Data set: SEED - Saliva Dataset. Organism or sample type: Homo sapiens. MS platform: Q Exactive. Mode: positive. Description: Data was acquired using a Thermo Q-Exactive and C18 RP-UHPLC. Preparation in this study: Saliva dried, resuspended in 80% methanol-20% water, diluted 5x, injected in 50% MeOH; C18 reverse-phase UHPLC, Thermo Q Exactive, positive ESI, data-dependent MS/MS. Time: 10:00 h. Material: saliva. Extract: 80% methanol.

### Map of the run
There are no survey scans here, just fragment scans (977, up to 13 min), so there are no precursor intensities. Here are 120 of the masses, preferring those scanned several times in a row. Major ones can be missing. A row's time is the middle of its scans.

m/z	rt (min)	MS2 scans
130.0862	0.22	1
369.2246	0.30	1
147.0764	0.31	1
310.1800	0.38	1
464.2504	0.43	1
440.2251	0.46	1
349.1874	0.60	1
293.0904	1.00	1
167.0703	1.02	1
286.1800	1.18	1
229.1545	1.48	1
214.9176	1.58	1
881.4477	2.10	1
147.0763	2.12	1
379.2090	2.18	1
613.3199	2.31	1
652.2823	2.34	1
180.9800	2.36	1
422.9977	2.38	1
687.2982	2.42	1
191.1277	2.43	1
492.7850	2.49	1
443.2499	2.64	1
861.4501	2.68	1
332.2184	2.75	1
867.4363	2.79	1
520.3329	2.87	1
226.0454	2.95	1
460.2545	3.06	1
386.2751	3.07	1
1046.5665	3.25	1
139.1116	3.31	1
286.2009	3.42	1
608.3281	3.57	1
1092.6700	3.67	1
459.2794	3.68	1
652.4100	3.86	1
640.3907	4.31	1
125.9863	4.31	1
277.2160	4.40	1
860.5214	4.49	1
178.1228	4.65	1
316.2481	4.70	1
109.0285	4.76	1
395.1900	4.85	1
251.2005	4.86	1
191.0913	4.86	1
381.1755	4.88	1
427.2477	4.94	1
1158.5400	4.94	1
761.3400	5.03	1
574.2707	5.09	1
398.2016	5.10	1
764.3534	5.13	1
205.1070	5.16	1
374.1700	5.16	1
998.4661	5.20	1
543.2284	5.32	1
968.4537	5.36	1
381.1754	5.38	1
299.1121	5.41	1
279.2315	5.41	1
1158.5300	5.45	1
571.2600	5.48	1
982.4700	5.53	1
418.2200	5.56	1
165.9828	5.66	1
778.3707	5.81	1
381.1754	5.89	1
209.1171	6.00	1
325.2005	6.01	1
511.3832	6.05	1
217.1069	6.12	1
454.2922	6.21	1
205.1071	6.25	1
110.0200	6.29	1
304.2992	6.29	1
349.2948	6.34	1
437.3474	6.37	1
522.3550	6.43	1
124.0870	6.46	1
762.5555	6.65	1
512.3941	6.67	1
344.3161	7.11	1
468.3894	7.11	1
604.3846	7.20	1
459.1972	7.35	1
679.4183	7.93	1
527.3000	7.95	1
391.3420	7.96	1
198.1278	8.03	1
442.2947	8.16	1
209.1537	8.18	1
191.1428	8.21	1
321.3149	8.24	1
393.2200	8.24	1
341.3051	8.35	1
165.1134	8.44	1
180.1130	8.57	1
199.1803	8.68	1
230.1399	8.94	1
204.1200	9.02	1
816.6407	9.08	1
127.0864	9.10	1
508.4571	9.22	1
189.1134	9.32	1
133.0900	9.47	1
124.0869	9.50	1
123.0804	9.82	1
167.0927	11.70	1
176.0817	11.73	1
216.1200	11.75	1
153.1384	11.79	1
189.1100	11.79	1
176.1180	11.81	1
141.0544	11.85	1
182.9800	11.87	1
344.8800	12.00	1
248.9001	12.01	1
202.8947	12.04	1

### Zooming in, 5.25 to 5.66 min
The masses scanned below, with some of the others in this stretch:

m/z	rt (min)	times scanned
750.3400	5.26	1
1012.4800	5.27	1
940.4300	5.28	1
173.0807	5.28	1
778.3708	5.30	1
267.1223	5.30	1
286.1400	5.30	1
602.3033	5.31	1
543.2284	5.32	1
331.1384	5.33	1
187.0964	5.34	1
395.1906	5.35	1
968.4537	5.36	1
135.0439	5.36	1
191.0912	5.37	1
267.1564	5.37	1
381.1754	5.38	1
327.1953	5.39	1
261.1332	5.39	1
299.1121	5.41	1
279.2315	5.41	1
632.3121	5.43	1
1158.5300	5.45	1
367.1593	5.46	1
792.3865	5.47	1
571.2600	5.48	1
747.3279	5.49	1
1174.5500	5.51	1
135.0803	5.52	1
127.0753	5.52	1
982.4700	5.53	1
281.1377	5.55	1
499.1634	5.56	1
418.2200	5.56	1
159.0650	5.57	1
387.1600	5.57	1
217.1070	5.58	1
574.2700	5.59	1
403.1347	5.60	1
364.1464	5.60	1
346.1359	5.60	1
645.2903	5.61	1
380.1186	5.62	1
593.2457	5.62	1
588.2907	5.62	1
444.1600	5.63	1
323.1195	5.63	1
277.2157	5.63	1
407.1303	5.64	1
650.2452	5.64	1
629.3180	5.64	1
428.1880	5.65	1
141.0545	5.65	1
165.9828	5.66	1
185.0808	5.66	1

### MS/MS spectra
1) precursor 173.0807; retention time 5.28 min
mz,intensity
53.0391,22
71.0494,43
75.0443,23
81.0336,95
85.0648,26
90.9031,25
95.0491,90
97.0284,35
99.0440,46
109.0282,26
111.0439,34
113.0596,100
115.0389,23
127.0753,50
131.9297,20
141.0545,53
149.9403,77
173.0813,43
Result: Composition C8H13O4+; not identified further.
Peak assignments: 173.0813 C8H13O4+ (precursor) | 141.0545 C7H9O3+ loss of CH4O | 127.0753 C7H11O2+ loss of CH2O2 | 115.0389 C5H7O3+ loss of C3H6O | 113.0596 C6H9O2+ loss of C2H4O2 | 111.0439 C6H7O2+ loss of C2H6O2 | 109.0282 C6H5O2+ | 99.0440 C5H7O2+ loss of C3H6O2 | 97.0284 C5H5O2+ loss of C3H8O2 | 95.0491 C6H7O+ loss of C2H6O3 | 85.0648 C5H9O+ loss of C3H4O3 | 81.0336 C5H5O+ loss of C3H8O3 | 75.0443 C3H7O2+ loss of C5H6O2 | 71.0494 C4H7O+ | 53.0391 C4H5+

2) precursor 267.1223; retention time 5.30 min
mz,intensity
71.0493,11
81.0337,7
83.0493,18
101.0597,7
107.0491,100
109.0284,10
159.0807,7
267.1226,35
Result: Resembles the [M+H-H2O]+ spectrum of Phomopsolid B (CC=C(C)C(=O)OC1C=CC(=O)OC1C=CC(O)C(C)O, m/z 279.1227); the precursor differs by -C. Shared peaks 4, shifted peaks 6. Ion formula C14H19O5+. The scaffold is a hypothesis.
Peak assignments: 267.1226 C14H19O5+ (precursor) | 107.0491 C7H7O+ | 101.0597 C5H9O2+ | 83.0493 C5H7O+ | 71.0493 C4H7O+

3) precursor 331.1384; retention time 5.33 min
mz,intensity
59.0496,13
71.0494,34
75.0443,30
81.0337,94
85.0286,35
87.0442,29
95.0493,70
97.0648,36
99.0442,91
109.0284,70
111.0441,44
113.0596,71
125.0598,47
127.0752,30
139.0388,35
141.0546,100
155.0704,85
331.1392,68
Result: Best ion formula, uncertain: C15H23O8+.
Peak assignments: 331.1392 C15H23O8+ (precursor) | 155.0704 C8H11O3+ | 141.0546 C7H9O3+ | 139.0388 C7H7O3+ | 127.0752 C7H11O2+ | 125.0598 C7H9O2+ | 113.0596 C6H9O2+ | 111.0441 C6H7O2+ | 109.0284 C6H5O2+ | 99.0442 C5H7O2+ | 97.0648 C6H9O+ | 95.0493 C6H7O+ | 87.0442 C4H7O2+ | 85.0286 C4H5O2+ | 81.0337 C5H5O+ | 75.0443 C3H7O2+ | 71.0494 C4H7O+ | 59.0496 C3H7O+

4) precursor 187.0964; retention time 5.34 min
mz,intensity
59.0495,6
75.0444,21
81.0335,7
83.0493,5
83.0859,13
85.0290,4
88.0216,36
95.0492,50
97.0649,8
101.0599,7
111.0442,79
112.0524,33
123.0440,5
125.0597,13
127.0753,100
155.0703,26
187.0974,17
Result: Composition C9H15O4+; not identified further.
Peak assignments: 187.0974 C9H15O4+ (precursor) | 155.0703 C8H11O3+ loss of CH4O | 127.0753 C7H11O2+ loss of C2H4O2 | 125.0597 C7H9O2+ loss of C2H6O2 | 123.0440 C7H7O2+ | 111.0442 C6H7O2+ loss of C3H8O2 | 101.0599 C5H9O2+ loss of C4H6O2 | 97.0649 C6H9O+ loss of C3H6O3 | 95.0492 C6H7O+ loss of C3H8O3 | 85.0290 C4H5O2+ | 83.0859 C6H11+ | 83.0493 C5H7O+ | 81.0335 C5H5O+ | 75.0444 C3H7O2+ | 59.0495 C3H7O+

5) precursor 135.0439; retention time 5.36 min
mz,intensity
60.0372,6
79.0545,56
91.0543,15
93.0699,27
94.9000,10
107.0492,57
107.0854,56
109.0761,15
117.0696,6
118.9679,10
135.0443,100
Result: Composition C8H7O2+; not identified further. May be an in-source fragment.
Peak assignments: 135.0443 C8H7O2+ (precursor) | 107.0492 C7H7O+ loss of CO | 91.0543 C7H7+ loss of CO2 | 79.0545 C6H7+ loss of C2O2

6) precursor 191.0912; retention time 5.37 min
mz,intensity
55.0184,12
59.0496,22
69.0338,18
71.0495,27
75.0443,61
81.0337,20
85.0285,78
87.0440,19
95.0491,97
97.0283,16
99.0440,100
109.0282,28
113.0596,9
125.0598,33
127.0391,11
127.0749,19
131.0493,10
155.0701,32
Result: Composition C8H15O5+; not identified further.
Ranked candidates: 2,3-dimethoxy-6,8-dioxabicyclo[3.2.1]octan-4-ol, COC1C2COC(O2)C(O)C1OC as [M+H]+: 0.10 | COCC1OC(O)C(OC)C(O)C1O as [M+H-H2O]+: 0.09 | other: 0.81
Peak assignments: 155.0701 C8H11O3+ loss of 2 H2O | 127.0749 C7H11O2+ loss of CH2O2 + H2O | 127.0391 C6H7O3+ | 125.0598 C7H9O2+ | 113.0596 C6H9O2+ loss of C2H6O3 | 109.0282 C6H5O2+ | 99.0440 C5H7O2+ loss of C3H8O3 | 97.0283 C5H5O2+ | 95.0491 C6H7O+ | 87.0440 C4H7O2+ | 85.0285 C4H5O2+ | 81.0337 C5H5O+ | 75.0443 C3H7O2+ | 71.0495 C4H7O+ | 69.0338 C4H5O+ | 59.0496 C3H7O+ | 55.0184 C3H3O+

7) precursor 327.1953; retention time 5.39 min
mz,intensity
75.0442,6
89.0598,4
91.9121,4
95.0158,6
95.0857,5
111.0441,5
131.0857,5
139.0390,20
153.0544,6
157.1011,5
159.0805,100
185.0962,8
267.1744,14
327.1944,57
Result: Best ion formula, uncertain: C21H27O3+.
Peak assignments: 327.1944 C21H27O3+ (precursor) | 267.1744 C19H23O+ loss of C2H4O2 | 185.0962 C13H13O+ | 159.0805 C11H11O+ | 157.1011 C12H13+ | 153.0544 C8H9O3+ | 139.0390 C7H7O3+ | 131.0857 C10H11+ | 111.0441 C6H7O2+ | 95.0857 C7H11+ | 75.0442 C3H7O2+

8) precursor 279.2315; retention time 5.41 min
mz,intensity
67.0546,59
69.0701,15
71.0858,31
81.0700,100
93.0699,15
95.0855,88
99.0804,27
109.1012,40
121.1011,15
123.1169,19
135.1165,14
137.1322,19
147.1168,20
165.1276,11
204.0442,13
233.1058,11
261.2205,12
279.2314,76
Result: Composition C18H31O2+; not identified further. Likely class: Fatty Acyls.
Peak assignments: 279.2314 C18H31O2+ (precursor) | 261.2205 C18H29O+ loss of H2O | 165.1276 C11H17O+ | 147.1168 C11H15+ | 137.1322 C10H17+ | 135.1165 C10H15+ | 123.1169 C9H15+ | 121.1011 C9H13+ | 109.1012 C8H13+ | 99.0804 C6H11O+ | 95.0855 C7H11+ | 93.0699 C7H9+ | 81.0700 C6H9+ | 71.0858 C5H11+ | 69.0701 C5H9+ | 67.0546 C5H7+

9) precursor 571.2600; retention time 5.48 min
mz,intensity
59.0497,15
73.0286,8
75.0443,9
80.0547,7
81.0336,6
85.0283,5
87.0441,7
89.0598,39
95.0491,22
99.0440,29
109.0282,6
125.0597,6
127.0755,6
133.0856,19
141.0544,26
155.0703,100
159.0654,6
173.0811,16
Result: Best ion formula, uncertain: C24H43O15+. This scan alone may not settle the call.
Ranked candidates for C24H44O16 [M+H-H2O]+: COCC1OC(OC2C(COC)OC(OC3C(COC)OC(O)C(OC)C3O)C(OC)C2O)C(OC)C(O)C1O: 0.10 | COCC1OC(OC2C(COC)OC(OC3C(COC)OC(O)C(O)C3OC)C(O)C2OC)C(O)C(OC)C1O: 0.04 | COC1C(O)OC(CO)C(OC2OC(CO)C(OC3OC(CO)C(O)C(OC)C3OC)C(OC)C2OC)C1OC: 0.03 | other: 0.83
Peak assignments: 173.0811 C8H13O4+ | 159.0654 C7H11O4+ | 155.0703 C8H11O3+ | 141.0544 C7H9O3+ | 133.0856 C6H13O3+ | 127.0755 C7H11O2+ | 125.0597 C7H9O2+ | 109.0282 C6H5O2+ | 99.0440 C5H7O2+ | 95.0491 C6H7O+ | 89.0598 C4H9O2+ | 87.0441 C4H7O2+ | 85.0283 C4H5O2+ | 81.0336 C5H5O+ | 75.0443 C3H7O2+ | 73.0286 C3H5O2+ | 59.0497 C3H7O+

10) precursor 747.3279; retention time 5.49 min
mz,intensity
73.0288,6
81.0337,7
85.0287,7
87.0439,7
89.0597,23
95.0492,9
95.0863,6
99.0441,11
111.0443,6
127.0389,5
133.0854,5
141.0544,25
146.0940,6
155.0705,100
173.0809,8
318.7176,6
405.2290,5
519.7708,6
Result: Best ion formula, uncertain: C31H55O20+. This ion alone may not settle the call.
Peak assignments: 405.2290 C23H33O6+ | 173.0809 C8H13O4+ | 155.0705 C8H11O3+ | 141.0544 C7H9O3+ | 133.0854 C6H13O3+ | 127.0389 C6H7O3+ | 111.0443 C6H7O2+ | 99.0441 C5H7O2+ | 95.0863 C7H11+ | 95.0492 C6H7O+ | 89.0597 C4H9O2+ | 87.0439 C4H7O2+ | 85.0287 C4H5O2+ | 81.0337 C5H5O+ | 73.0288 C3H5O2+

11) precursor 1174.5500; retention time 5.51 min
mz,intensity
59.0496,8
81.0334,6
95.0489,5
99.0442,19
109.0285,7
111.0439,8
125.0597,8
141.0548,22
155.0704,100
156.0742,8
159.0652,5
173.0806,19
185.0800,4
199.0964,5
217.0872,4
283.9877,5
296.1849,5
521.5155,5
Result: Fragments with one fitting formula: 155.0704 C8H11O3+, 141.0548 C7H9O3+, 125.0597 C7H9O2+, 111.0439 C6H7O2+, 109.0285 C6H5O2+, 99.0442 C5H7O2+, 81.0334 C5H5O+, 59.0496 C3H7O+.

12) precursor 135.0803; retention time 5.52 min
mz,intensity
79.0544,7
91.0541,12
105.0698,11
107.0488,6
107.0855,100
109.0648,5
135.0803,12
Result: Composition C9H11O+; not identified further.
Peak assignments: 135.0803 C9H11O+ (precursor) | 109.0648 C7H9O+ loss of C2H2 | 107.0855 C8H11+ loss of CO | 107.0488 C7H7O+ loss of C2H4 | 105.0698 C8H9+ loss of CH2O | 91.0541 C7H7+ loss of C2H4O | 79.0544 C6H7+ loss of C3H4O

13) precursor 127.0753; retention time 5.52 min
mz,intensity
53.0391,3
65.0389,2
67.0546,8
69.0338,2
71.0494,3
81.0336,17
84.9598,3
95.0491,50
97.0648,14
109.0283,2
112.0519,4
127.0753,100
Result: Ion C7H11O2+, likely [M+H]+ of C7H10O2; structure open.
Peak assignments: 127.0753 C7H11O2+ (precursor) | 97.0648 C6H9O+ loss of CH2O | 95.0491 C6H7O+ loss of CH4O | 81.0336 C5H5O+ loss of C2H6O | 71.0494 C4H7O+ loss of C3H4O | 69.0338 C4H5O+ loss of C3H6O | 67.0546 C5H7+ loss of C2H4O2 | 65.0389 C5H5+ loss of C2H6O2 | 53.0391 C4H5+ loss of C3H6O2

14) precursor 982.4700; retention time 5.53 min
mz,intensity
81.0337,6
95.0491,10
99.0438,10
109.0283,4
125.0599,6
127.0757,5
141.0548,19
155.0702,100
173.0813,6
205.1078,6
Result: Fragments with one fitting formula: 155.0702 C8H11O3+, 141.0548 C7H9O3+, 125.0599 C7H9O2+, 95.0491 C6H7O+, 81.0337 C5H5O+.

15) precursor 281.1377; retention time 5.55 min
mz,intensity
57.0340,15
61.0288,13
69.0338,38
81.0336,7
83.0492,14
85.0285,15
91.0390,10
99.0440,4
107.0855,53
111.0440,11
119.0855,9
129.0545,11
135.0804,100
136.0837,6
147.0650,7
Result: Composition C15H21O5+; not identified further.
Ranked candidates for C15H22O6 [M+H-H2O]+: Cc1ccc(C2OC(CO)C(O)C(C(O)CO)O2)cc1C: 0.27 | Cc1ccc(C2OCC(O)C(C(O)C(O)CO)O2)cc1C: 0.09 | Cc1ccc(C2OCC(O)C(C(O)C(O)CO)O2)c(C)c1: 0.07 | other: 0.57
Peak assignments: 147.0650 C6H11O4+ | 135.0804 C9H11O+ | 129.0545 C6H9O3+ | 119.0855 C9H11+ | 111.0440 C6H7O2+ | 107.0855 C8H11+ | 99.0440 C5H7O2+ | 91.0390 C3H7O3+ | 85.0285 C4H5O2+ | 83.0492 C5H7O+ | 81.0336 C5H5O+ | 69.0338 C4H5O+ | 61.0288 C2H5O2+ | 57.0340 C3H5O+

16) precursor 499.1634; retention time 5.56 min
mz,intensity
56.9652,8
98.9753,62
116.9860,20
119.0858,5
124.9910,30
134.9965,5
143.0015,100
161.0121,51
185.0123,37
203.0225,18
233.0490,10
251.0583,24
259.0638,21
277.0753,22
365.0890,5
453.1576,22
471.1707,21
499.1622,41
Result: Neutral losses: CH2O2 to 453.1576. Fragments with one fitting formula: 119.0858 C9H11+.

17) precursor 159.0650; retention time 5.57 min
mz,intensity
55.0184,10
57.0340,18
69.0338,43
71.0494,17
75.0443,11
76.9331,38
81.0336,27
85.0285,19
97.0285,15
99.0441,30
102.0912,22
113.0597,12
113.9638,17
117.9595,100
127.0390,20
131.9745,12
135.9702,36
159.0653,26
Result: Ion C7H11O4+, likely [M+H]+ of C7H10O4; structure open.
Peak assignments: 159.0653 C7H11O4+ (precursor) | 127.0390 C6H7O3+ loss of CH4O | 113.0597 C6H9O2+ loss of CH2O2 | 99.0441 C5H7O2+ loss of C2H4O2 | 97.0285 C5H5O2+ loss of C2H6O2 | 85.0285 C4H5O2+ loss of C3H6O2 | 81.0336 C5H5O+ loss of C2H6O3 | 75.0443 C3H7O2+ loss of C4H4O2 | 71.0494 C4H7O+ loss of C3H4O3 | 69.0338 C4H5O+ loss of C3H6O3 | 57.0340 C3H5O+ | 55.0184 C3H3O+

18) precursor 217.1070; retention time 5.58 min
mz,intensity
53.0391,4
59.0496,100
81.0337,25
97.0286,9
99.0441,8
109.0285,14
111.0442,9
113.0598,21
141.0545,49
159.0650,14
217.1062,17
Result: Composition C10H17O5+; not identified further.
Peak assignments: 217.1062 C10H17O5+ (precursor) | 159.0650 C7H11O4+ loss of C3H6O | 141.0545 C7H9O3+ loss of C3H8O2 | 113.0598 C6H9O2+ | 111.0442 C6H7O2+ | 109.0285 C6H5O2+ | 99.0441 C5H7O2+ | 97.0286 C5H5O2+ | 81.0337 C5H5O+ | 59.0496 C3H7O+ | 53.0391 C4H5+

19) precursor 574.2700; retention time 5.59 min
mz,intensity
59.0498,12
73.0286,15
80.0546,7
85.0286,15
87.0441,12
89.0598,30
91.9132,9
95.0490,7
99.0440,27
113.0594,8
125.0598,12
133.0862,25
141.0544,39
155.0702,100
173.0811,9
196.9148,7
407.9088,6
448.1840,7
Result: Best ion formula, uncertain: C23H44NO15+.
Peak assignments: 173.0811 C8H13O4+ | 155.0702 C8H11O3+ | 141.0544 C7H9O3+ | 133.0862 C6H13O3+ | 125.0598 C7H9O2+ | 113.0594 C6H9O2+ | 99.0440 C5H7O2+ | 95.0490 C6H7O+ | 89.0598 C4H9O2+ | 87.0441 C4H7O2+ | 85.0286 C4H5O2+ | 73.0286 C3H5O2+ | 59.0498 C3H7O+

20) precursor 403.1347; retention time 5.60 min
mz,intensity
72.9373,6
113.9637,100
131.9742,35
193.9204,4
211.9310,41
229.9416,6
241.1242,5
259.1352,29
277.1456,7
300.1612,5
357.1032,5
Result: Reads as iron adduct ion (FeC16H31N2O4S+).

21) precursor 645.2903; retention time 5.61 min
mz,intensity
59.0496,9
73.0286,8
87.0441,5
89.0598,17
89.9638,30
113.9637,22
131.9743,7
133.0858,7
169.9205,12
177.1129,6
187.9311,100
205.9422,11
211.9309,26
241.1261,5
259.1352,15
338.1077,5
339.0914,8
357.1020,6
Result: Fragments with one fitting formula: 133.0858 C6H13O3+, 89.0598 C4H9O2+, 73.0286 C3H5O2+, 59.0496 C3H7O+. Possible markers: 89.0598 (polyethylene glycol unit).

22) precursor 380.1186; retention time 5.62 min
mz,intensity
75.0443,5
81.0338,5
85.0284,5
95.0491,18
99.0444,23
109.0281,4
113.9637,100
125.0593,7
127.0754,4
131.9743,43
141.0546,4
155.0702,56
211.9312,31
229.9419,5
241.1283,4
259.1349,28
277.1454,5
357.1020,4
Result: Fragments with one fitting formula: 155.0702 C8H11O3+, 99.0444 C5H7O2+, 95.0491 C6H7O+, 85.0284 C4H5O2+, 81.0338 C5H5O+, 75.0443 C3H7O2+.

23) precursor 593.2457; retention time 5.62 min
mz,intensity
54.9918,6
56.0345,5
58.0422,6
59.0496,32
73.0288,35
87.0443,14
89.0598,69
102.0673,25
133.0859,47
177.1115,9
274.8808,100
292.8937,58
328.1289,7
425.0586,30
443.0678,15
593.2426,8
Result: Fragments with one fitting formula: 133.0859 C6H13O3+, 89.0598 C4H9O2+, 87.0443 C4H7O2+, 73.0288 C3H5O2+, 59.0496 C3H7O+. Possible markers: 133.0859 (polyethylene glycol unit), 89.0598 (polyethylene glycol unit).

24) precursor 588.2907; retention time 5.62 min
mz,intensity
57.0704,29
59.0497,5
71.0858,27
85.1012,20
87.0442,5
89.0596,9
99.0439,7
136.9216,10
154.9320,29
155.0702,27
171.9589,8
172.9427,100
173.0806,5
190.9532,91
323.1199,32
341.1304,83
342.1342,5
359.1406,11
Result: Fragments with one fitting formula: 155.0702 C8H11O3+, 99.0439 C5H7O2+, 89.0596 C4H9O2+, 85.1012 C6H13+, 71.0858 C5H11+, 59.0497 C3H7O+, 57.0704 C4H9+.

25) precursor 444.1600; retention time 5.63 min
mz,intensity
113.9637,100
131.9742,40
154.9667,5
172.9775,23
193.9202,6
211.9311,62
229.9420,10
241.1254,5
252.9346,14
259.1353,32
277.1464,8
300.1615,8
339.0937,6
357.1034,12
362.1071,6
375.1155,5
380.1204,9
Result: Reads as iron adduct ion (FeC18H34N3O4S+).

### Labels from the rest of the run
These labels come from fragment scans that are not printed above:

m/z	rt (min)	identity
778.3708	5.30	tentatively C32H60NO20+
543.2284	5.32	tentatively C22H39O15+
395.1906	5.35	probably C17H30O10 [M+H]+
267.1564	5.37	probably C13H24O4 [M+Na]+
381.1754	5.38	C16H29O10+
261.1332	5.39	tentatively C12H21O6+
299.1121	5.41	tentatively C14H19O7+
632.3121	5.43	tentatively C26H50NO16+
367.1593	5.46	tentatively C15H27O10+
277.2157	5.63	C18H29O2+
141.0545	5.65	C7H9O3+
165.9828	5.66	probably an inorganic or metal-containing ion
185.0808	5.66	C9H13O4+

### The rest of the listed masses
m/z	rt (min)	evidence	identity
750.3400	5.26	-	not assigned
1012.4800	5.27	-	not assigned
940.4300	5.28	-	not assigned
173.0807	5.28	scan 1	C8H13O4+
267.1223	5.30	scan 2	C14H19O5+
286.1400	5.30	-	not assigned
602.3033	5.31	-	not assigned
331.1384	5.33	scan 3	tentatively C15H23O8+
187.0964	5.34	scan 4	C9H15O4+
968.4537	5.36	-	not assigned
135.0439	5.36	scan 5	C8H7O2+
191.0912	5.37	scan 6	C8H15O5+
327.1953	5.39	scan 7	tentatively C21H27O3+
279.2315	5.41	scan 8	C18H31O2+
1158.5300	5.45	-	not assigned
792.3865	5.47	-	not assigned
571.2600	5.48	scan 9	tentatively C24H43O15+
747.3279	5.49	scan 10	tentatively C31H55O20+
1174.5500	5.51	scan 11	not assigned
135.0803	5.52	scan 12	C9H11O+
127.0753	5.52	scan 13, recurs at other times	probably C7H10O2 [M+H]+ (perhaps background, or a peak's tail)
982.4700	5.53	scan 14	not assigned
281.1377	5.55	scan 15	C15H21O5+
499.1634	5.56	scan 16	not assigned
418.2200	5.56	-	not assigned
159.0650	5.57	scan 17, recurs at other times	probably C7H10O4 [M+H]+ (perhaps background, or a peak's tail)
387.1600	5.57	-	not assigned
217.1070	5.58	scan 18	C10H17O5+
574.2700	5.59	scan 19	tentatively C23H44NO15+
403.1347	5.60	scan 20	probably an iron adduct ion
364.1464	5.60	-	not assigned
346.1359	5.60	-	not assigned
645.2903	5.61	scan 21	not assigned
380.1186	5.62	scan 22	not assigned
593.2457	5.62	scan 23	not assigned
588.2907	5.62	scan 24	not assigned
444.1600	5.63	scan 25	probably an iron adduct ion
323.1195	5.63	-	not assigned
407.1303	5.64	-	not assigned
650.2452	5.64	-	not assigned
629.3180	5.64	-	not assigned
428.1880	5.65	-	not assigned